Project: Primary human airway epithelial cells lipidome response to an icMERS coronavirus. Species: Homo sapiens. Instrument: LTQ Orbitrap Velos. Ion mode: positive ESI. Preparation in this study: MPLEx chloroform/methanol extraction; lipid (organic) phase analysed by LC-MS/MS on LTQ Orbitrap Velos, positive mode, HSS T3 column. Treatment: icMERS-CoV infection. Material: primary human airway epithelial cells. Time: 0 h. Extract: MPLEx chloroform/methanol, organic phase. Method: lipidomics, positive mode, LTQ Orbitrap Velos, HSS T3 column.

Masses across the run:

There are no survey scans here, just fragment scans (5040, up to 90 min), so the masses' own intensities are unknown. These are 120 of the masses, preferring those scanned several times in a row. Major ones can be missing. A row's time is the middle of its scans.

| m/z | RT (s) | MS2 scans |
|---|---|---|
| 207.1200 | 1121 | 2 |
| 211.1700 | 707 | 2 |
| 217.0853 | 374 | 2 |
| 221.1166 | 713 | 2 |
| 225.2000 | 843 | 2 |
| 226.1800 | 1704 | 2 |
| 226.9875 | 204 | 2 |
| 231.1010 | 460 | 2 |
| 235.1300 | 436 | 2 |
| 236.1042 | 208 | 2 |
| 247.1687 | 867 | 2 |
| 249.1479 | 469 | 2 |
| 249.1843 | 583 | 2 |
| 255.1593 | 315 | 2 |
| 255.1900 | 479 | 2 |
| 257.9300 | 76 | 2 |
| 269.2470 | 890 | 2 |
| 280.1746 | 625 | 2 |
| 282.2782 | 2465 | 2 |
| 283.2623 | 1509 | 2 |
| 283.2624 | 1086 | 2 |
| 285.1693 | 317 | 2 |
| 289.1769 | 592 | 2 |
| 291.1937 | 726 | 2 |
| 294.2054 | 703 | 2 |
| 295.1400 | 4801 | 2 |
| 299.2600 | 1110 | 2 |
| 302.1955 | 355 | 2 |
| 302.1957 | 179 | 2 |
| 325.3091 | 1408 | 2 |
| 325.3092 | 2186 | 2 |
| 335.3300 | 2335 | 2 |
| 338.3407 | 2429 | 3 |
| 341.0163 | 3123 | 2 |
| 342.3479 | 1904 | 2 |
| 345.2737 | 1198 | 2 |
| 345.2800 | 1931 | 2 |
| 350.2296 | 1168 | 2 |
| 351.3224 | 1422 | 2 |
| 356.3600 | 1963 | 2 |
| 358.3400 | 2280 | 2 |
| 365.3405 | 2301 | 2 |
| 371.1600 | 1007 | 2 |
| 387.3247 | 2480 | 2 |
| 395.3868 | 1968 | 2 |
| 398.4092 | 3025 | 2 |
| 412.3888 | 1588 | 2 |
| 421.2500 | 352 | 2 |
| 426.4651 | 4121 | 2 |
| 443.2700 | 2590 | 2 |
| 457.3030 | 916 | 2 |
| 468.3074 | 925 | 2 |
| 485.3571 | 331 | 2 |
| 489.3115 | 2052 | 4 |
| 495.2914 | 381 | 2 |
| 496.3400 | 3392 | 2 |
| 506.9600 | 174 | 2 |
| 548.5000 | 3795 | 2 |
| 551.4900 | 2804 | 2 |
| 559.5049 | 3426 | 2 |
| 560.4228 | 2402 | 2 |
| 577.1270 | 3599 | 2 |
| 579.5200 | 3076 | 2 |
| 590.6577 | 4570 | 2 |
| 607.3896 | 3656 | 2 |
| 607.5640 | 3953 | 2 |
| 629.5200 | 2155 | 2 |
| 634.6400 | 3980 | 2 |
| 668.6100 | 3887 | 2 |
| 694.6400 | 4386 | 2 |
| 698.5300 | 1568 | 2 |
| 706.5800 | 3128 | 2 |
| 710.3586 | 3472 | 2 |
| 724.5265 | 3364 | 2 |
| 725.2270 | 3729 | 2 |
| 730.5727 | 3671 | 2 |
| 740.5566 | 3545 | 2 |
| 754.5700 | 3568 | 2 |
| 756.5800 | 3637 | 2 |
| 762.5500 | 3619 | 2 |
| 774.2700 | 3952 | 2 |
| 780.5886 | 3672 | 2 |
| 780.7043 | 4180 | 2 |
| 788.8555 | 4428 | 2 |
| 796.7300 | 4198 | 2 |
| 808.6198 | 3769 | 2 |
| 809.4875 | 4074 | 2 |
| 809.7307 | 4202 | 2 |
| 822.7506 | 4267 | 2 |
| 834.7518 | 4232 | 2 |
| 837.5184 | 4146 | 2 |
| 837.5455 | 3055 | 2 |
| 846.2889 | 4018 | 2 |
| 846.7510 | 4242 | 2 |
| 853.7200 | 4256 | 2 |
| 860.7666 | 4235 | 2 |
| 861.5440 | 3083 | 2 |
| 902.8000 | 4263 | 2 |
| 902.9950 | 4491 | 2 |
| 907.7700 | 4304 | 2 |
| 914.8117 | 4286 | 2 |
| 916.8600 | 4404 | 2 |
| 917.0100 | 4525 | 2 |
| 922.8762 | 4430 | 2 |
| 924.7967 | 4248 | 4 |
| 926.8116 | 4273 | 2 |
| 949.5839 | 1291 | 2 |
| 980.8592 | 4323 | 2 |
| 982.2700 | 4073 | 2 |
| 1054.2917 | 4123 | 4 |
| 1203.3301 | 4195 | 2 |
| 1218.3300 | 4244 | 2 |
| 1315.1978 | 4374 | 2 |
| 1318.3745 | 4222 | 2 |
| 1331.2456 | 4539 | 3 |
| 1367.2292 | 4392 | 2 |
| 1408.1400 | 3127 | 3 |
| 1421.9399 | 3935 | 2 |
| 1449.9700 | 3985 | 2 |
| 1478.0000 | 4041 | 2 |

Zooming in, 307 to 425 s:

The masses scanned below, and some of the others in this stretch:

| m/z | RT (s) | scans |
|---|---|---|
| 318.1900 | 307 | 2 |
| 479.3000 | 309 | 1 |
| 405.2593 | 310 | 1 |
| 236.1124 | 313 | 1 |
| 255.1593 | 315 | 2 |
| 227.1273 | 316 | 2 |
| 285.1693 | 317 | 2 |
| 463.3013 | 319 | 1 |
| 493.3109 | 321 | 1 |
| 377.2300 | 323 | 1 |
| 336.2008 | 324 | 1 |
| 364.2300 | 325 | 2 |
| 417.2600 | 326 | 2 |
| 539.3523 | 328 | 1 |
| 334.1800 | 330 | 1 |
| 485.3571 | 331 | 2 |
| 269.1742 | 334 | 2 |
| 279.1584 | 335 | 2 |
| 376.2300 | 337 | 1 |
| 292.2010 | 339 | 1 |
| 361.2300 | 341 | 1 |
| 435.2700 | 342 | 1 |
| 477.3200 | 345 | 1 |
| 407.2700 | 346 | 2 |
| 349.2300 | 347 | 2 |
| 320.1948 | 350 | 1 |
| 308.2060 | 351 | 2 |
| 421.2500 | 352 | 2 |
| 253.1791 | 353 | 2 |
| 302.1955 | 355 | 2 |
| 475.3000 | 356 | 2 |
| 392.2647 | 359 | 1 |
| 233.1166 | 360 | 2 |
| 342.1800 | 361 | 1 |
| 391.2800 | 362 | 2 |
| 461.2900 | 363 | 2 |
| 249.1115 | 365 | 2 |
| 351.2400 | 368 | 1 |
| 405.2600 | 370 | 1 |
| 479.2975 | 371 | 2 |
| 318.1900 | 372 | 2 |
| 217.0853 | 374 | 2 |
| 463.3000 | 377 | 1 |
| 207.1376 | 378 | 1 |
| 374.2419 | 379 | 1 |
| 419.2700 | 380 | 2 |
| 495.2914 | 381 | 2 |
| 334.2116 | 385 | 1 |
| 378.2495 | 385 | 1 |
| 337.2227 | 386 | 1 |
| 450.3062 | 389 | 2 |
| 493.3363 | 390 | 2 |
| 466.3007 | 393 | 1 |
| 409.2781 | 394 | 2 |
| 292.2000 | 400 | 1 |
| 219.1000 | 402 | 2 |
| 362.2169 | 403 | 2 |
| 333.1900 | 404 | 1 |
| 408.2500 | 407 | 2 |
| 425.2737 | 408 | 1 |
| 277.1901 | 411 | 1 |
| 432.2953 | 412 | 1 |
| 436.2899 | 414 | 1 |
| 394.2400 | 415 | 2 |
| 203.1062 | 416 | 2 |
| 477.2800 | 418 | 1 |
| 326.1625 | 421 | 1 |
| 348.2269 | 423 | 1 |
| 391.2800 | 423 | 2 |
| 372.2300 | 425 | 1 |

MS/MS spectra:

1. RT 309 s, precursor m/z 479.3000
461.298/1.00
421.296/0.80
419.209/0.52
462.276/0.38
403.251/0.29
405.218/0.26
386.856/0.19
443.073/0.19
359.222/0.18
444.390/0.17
Losses from the precursor: NH3 to 462.276. No formula scored well. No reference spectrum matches.

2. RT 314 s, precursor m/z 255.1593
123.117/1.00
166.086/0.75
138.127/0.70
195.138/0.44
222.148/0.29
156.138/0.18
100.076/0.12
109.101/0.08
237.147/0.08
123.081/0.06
Best ion formula, uncertain: C14H23O4+.

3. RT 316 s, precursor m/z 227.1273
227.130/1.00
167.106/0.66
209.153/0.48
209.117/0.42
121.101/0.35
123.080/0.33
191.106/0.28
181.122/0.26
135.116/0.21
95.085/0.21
Losses from the precursor: H2O to 209.117, 2 H2O to 191.106, CH2O2 to 181.122, C2H4O2 to 167.106. Low-mass fragments fit 135.116 C10H15+, 123.080 C8H11O+, 121.101 C9H13+, 95.085 C7H11+. No formula scored well. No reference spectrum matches.

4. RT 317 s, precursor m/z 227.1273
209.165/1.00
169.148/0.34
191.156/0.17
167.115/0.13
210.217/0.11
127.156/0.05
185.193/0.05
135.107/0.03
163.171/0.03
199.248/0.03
Composition C12H19O4+; not identified further. A better scan would help confirm this. Some main peaks are unassigned, so the spectrum may be mixed.

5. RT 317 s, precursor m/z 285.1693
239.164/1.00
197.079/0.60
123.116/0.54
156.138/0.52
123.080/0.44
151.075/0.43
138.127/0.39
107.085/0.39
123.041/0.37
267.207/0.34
Best ion formula, uncertain: C15H25O5+. A better scan would help confirm this.

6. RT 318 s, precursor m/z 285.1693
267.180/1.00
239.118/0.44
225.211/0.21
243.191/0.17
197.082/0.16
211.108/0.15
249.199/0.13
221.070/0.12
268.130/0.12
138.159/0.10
Best ion formula, uncertain: C15H25O5+. A better scan would help confirm this. Some main peaks are unassigned, so the spectrum may be mixed.

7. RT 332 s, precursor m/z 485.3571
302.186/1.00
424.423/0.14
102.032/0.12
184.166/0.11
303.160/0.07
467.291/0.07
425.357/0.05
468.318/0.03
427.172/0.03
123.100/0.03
Composition C26H49N2O6+; not identified further. A better scan would help confirm this.

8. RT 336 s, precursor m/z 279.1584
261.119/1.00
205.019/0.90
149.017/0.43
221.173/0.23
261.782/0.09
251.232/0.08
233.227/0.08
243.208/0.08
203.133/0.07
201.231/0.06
Composition C16H23O4+; not identified further. A better scan would help confirm this. Some main peaks are unassigned, so the spectrum may be mixed.

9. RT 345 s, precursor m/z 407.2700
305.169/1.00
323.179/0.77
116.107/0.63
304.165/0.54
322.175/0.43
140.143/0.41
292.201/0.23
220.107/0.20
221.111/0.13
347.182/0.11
Low-mass fragments fit 140.143 C9H18N+, 116.107 C6H14NO+. No formula scored well. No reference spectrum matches.

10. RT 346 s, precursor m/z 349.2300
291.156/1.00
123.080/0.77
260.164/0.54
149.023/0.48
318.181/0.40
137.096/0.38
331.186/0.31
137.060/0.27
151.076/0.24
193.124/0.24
Low-mass fragments fit 137.096 C9H13O+, 123.080 C8H11O+. No formula scored well. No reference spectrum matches.

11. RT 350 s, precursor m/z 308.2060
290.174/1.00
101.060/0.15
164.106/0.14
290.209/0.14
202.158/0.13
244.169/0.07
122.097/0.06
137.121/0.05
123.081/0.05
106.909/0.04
Low-mass fragments fit 122.097 C8H12N+, 101.060 C5H9O2+. No formula scored well. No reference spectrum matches.

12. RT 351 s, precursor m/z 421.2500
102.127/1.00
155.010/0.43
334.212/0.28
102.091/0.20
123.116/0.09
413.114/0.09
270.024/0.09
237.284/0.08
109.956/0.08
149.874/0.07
Low-mass fragments fit 123.116 C9H15+, 102.127 C6H16N+, 102.091 C5H12NO+. No formula scored well. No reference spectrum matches.

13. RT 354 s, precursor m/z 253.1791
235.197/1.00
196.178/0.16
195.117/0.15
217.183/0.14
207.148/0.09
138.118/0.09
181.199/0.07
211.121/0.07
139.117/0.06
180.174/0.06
Composition C15H25O3+; not identified further. A better scan would help confirm this. Some main peaks are unassigned, so the spectrum may be mixed.

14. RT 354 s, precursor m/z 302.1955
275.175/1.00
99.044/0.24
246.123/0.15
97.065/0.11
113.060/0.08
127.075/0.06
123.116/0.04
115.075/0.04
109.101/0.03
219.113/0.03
Best ion formula, uncertain: C15H28NO5+. The call may need more than this one scan.

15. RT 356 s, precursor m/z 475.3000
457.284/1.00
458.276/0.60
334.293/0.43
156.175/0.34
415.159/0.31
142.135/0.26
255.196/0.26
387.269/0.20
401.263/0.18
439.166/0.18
Losses from the precursor: NH3 to 458.276. No formula scored well. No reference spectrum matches.

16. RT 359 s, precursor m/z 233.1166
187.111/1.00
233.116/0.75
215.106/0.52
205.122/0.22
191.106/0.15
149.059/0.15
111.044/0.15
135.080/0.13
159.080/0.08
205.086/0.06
Ion C14H17O3+, likely [M+H]+ of C14H16O3; structure open.
Annotated peaks: m/z 233.116 precursor | m/z 215.106 C14H15O2+ (H2O lost) | m/z 205.122 C13H17O2+ (CO lost) | m/z 205.086 C12H13O3+ (C2H4 lost) | m/z 191.106 C12H15O2+ (C2H2O lost) | m/z 187.111 C13H15O+ (CH2O2 lost) | m/z 159.080 C11H11O+ (C3H6O2 lost) | m/z 149.059 C9H9O2+ (C5H8O lost) | m/z 135.080 C9H11O+ (C5H6O2 lost) | m/z 111.044 C6H7O2+

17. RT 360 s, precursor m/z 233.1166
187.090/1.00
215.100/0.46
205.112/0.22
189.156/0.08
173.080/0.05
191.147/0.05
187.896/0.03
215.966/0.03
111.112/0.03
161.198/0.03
Composition C14H17O3+; not identified further. A better scan would help confirm this. Some main peaks are unassigned, so the spectrum may be mixed.

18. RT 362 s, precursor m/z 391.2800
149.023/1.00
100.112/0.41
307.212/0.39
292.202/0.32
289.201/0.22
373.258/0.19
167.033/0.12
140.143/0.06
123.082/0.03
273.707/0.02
Low-mass fragments fit 140.143 C9H18N+, 100.112 C6H14N+. No formula scored well. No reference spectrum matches.

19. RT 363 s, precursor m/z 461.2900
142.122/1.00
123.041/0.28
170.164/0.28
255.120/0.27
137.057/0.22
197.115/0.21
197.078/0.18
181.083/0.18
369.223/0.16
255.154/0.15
Low-mass fragments fit 142.122 C8H16NO+. No formula scored well. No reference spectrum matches.

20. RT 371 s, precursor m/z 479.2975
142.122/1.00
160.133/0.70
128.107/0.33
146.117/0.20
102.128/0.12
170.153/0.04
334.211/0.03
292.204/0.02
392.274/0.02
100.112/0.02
Low-mass fragments fit 160.133 C8H18NO2+, 146.117 C7H16NO2+, 142.122 C8H16NO+, 128.107 C7H14NO+, 102.128 C6H16N+. No formula scored well. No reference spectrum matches.

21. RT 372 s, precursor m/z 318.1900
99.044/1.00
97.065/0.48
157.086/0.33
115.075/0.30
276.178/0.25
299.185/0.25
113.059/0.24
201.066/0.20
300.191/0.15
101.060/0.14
Formula candidates: C15H28NO6+ 0.51. If right, neutral C15H27NO6, [M+H]+. Assuming C15H28NO6+: fragment formulas: 157.086 C8H13O3+, 115.075 C6H11O2+, 113.059 C6H9O2+, 101.060 C5H9O2+, 99.044 C5H7O2+, 97.065 C6H9O+. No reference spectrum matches.

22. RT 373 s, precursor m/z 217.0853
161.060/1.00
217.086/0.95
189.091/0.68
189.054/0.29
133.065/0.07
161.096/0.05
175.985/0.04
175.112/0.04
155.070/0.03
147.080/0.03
Composition C13H13O3+; not identified further.
Annotated peaks: m/z 217.086 precursor | m/z 189.091 C12H13O2+ (CO lost) | m/z 189.054 C11H9O3+ (C2H4 lost) | m/z 161.096 C11H13O+ (C2O2 lost) | m/z 161.060 C10H9O2+ (C3H4O lost) | m/z 133.065 C9H9O+ (C4H4O2 lost)

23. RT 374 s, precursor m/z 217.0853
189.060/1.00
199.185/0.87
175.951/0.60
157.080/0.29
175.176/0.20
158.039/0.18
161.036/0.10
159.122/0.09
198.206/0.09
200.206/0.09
Composition C13H13O3+; not identified further. A better scan would help confirm this. Some main peaks are unassigned, so the spectrum may be mixed.

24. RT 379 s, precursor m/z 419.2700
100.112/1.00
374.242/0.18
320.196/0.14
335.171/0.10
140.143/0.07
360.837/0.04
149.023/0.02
Low-mass fragments fit 140.143 C9H18N+, 100.112 C6H14N+. No formula scored well. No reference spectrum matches.

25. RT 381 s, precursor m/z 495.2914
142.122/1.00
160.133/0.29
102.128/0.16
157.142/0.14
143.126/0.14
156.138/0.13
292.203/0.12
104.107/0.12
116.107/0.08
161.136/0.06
Low-mass fragments fit 160.133 C8H18NO2+, 142.122 C8H16NO+, 116.107 C6H14NO+, 104.107 C5H14NO+, 102.128 C6H16N+. No formula scored well. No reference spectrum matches.

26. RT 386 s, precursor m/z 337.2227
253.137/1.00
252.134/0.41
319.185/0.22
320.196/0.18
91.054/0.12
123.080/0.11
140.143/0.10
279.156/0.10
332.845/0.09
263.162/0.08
Low-mass fragments fit 140.143 C9H18N+, 91.054 C7H7+. No formula scored well. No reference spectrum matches.

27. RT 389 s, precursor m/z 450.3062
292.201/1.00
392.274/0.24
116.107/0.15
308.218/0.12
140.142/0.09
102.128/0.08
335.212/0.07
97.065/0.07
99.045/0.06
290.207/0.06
Low-mass fragments fit 116.107 C6H14NO+, 102.128 C6H16N+, 99.045 C5H7O2+, 97.065 C6H9O+. No formula scored well. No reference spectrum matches.

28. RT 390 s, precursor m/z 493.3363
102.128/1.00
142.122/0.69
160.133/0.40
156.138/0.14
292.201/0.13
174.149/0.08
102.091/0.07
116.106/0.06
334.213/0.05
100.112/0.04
Low-mass fragments fit 174.149 C9H20NO2+, 160.133 C8H18NO2+, 156.138 C9H18NO+, 142.122 C8H16NO+, 102.128 C6H16N+, 102.091 C5H12NO+. Formula candidates: C26H45N4O5+ 0.42. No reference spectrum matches.

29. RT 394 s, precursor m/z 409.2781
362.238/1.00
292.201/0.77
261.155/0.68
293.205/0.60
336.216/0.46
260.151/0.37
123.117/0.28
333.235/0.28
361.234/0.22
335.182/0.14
Low-mass fragments fit 123.117 C9H15+. No formula scored well. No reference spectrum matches.

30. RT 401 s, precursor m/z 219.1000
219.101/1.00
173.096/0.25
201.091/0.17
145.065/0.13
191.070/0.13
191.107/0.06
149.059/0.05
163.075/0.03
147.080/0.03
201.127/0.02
Composition C13H15O3+; not identified further.
Annotated peaks: m/z 219.101 precursor | m/z 201.091 C13H13O2+ (H2O lost) | m/z 191.107 C12H15O2+ (CO lost) | m/z 191.070 C11H11O3+ (C2H4 lost) | m/z 173.096 C12H13O+ (CH2O2 lost) | m/z 163.075 C10H11O2+ (C3H4O lost) | m/z 149.059 C9H9O2+ (C4H6O lost) | m/z 147.080 C10H11O+ (C3H4O2 lost) | m/z 145.065 C10H9O+ (C3H6O2 lost)

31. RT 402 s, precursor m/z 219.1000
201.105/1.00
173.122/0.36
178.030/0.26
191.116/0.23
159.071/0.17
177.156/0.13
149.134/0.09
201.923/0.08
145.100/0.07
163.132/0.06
Composition C13H15O3+; not identified further. A better scan would help confirm this. Some main peaks are unassigned, so the spectrum may be mixed.

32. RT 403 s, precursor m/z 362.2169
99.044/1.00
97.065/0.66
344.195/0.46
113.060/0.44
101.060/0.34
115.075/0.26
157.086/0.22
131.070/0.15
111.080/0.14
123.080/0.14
Low-mass fragments fit 157.086 C8H13O3+, 131.070 C6H11O3+, 123.080 C8H11O+, 115.075 C6H11O2+, 113.060 C6H9O2+, 101.060 C5H9O2+, 99.044 C5H7O2+, 97.065 C6H9O+. No formula scored well. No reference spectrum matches.

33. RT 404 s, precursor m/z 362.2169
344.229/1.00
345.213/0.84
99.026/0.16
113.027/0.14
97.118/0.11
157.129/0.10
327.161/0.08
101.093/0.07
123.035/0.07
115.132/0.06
Composition C17H32NO7+; not identified further. A better scan would help confirm this. Some main peaks are unassigned, so the spectrum may be mixed.

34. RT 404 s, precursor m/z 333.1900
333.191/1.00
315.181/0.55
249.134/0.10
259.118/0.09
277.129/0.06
Ion C17H25N4O3+, likely [M+H]+ of C17H24N4O3; structure open.
Candidates for C17H24N4O3 [M+H]+, with the chance of each: 13% CN(C)c1cc2c(cc1NC(=O)C(C)(C)C)n(C)c(=O)c(=O)n2C | 7% CC(C)c1cnc2c(c1NC(=O)C(C)(C)C)c(=O)n(C)c(=O)n2C | 5% CCCc1cnc2c(c1NC(=O)C(C)(C)C)c(=O)n(C)c(=O)n2C | 75% other
Annotated peaks: m/z 333.191 precursor | m/z 315.181 C17H23N4O2+ (H2O lost) | m/z 277.129 C13H17N4O3+ (C4H8 lost) | m/z 259.118 C13H15N4O2+ (C4H10O lost) | m/z 249.134 C12H17N4O2+ (C5H8O lost)

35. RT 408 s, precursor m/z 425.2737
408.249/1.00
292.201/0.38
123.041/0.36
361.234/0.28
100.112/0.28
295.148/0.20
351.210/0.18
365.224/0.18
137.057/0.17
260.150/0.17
Losses from the precursor: NH3 to 408.249. Low-mass fragments fit 100.112 C6H14N+. No formula scored well. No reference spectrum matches.

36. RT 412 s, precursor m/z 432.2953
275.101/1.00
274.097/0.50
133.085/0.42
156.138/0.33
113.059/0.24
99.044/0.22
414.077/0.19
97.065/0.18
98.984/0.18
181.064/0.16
Low-mass fragments fit 156.138 C9H18NO+, 133.085 C6H13O3+, 99.044 C5H7O2+, 97.065 C6H9O+. Commonly read as 133.085 (polyethylene glycol unit), though other structures fit. No formula scored well. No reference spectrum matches.

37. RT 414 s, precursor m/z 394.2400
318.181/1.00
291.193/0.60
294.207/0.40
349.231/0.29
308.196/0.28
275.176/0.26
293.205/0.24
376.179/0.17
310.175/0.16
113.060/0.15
Low-mass fragments fit 113.060 C6H9O2+. No formula scored well. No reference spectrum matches.

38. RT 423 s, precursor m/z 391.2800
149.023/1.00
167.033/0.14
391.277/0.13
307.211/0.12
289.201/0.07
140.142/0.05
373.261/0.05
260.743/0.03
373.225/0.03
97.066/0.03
Best ion formula, uncertain: C22H40NaO4+.

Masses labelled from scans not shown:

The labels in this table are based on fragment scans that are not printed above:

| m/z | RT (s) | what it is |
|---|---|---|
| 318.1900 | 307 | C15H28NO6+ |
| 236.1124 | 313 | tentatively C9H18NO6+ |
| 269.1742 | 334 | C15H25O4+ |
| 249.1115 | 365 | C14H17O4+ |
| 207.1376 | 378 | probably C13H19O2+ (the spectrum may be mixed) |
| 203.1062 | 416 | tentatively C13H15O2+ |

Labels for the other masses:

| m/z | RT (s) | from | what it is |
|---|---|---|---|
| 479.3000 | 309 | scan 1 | unlabelled |
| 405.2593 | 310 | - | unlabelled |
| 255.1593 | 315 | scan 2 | tentatively C14H23O4+ |
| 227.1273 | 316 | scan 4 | probably C12H19O4+ (the spectrum may be mixed) |
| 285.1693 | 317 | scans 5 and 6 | tentatively C15H25O5+ |
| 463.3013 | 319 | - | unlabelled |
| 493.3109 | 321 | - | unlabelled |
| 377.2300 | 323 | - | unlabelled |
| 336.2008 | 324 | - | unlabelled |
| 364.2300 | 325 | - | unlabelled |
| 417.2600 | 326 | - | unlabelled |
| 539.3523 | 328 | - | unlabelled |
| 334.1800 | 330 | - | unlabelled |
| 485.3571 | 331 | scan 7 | probably C26H49N2O6+ |
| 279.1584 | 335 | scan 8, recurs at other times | probably C16H23O4+ (the spectrum may be mixed) (perhaps background, or a peak's tail) |
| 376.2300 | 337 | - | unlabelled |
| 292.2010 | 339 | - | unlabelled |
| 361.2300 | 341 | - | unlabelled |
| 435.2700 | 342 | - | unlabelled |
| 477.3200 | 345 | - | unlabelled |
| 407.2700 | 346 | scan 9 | unlabelled |
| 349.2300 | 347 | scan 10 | unlabelled |
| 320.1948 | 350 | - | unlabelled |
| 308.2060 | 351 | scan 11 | unlabelled |
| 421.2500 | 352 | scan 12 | unlabelled |
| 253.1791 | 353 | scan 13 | probably C15H25O3+ (the spectrum may be mixed) |
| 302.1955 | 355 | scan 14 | tentatively C15H28NO5+ |
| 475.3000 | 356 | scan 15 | unlabelled |
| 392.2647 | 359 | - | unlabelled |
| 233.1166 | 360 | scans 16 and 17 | probably C14H16O3 [M+H]+ |
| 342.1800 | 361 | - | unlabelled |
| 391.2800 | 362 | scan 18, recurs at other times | unlabelled (perhaps background, or a peak's tail) |
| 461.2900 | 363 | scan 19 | unlabelled |
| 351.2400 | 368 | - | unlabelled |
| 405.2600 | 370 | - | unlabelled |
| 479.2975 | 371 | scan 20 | unlabelled |
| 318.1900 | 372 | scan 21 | unlabelled |
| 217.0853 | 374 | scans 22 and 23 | C13H13O3+ |
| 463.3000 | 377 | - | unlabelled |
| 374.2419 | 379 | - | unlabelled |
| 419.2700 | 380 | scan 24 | unlabelled |
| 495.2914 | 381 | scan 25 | unlabelled |
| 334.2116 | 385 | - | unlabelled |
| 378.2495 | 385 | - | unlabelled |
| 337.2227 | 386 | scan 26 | unlabelled |
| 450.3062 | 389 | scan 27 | unlabelled |
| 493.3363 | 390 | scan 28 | unlabelled |
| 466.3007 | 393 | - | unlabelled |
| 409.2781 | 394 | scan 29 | unlabelled |
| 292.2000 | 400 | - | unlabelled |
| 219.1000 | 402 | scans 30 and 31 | C13H15O3+ |
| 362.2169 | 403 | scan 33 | probably C17H32NO7+ (the spectrum may be mixed) |
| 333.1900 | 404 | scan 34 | probably C17H24N4O3 [M+H]+ |
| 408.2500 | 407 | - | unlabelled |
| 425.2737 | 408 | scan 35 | unlabelled |
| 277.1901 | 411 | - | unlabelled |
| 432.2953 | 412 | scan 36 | unlabelled |
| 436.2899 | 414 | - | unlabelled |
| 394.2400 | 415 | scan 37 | unlabelled |
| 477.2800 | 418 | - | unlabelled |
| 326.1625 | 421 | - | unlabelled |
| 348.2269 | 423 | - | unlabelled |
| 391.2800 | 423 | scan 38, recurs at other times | tentatively C22H40NaO4+ (perhaps background, or a peak's tail) |
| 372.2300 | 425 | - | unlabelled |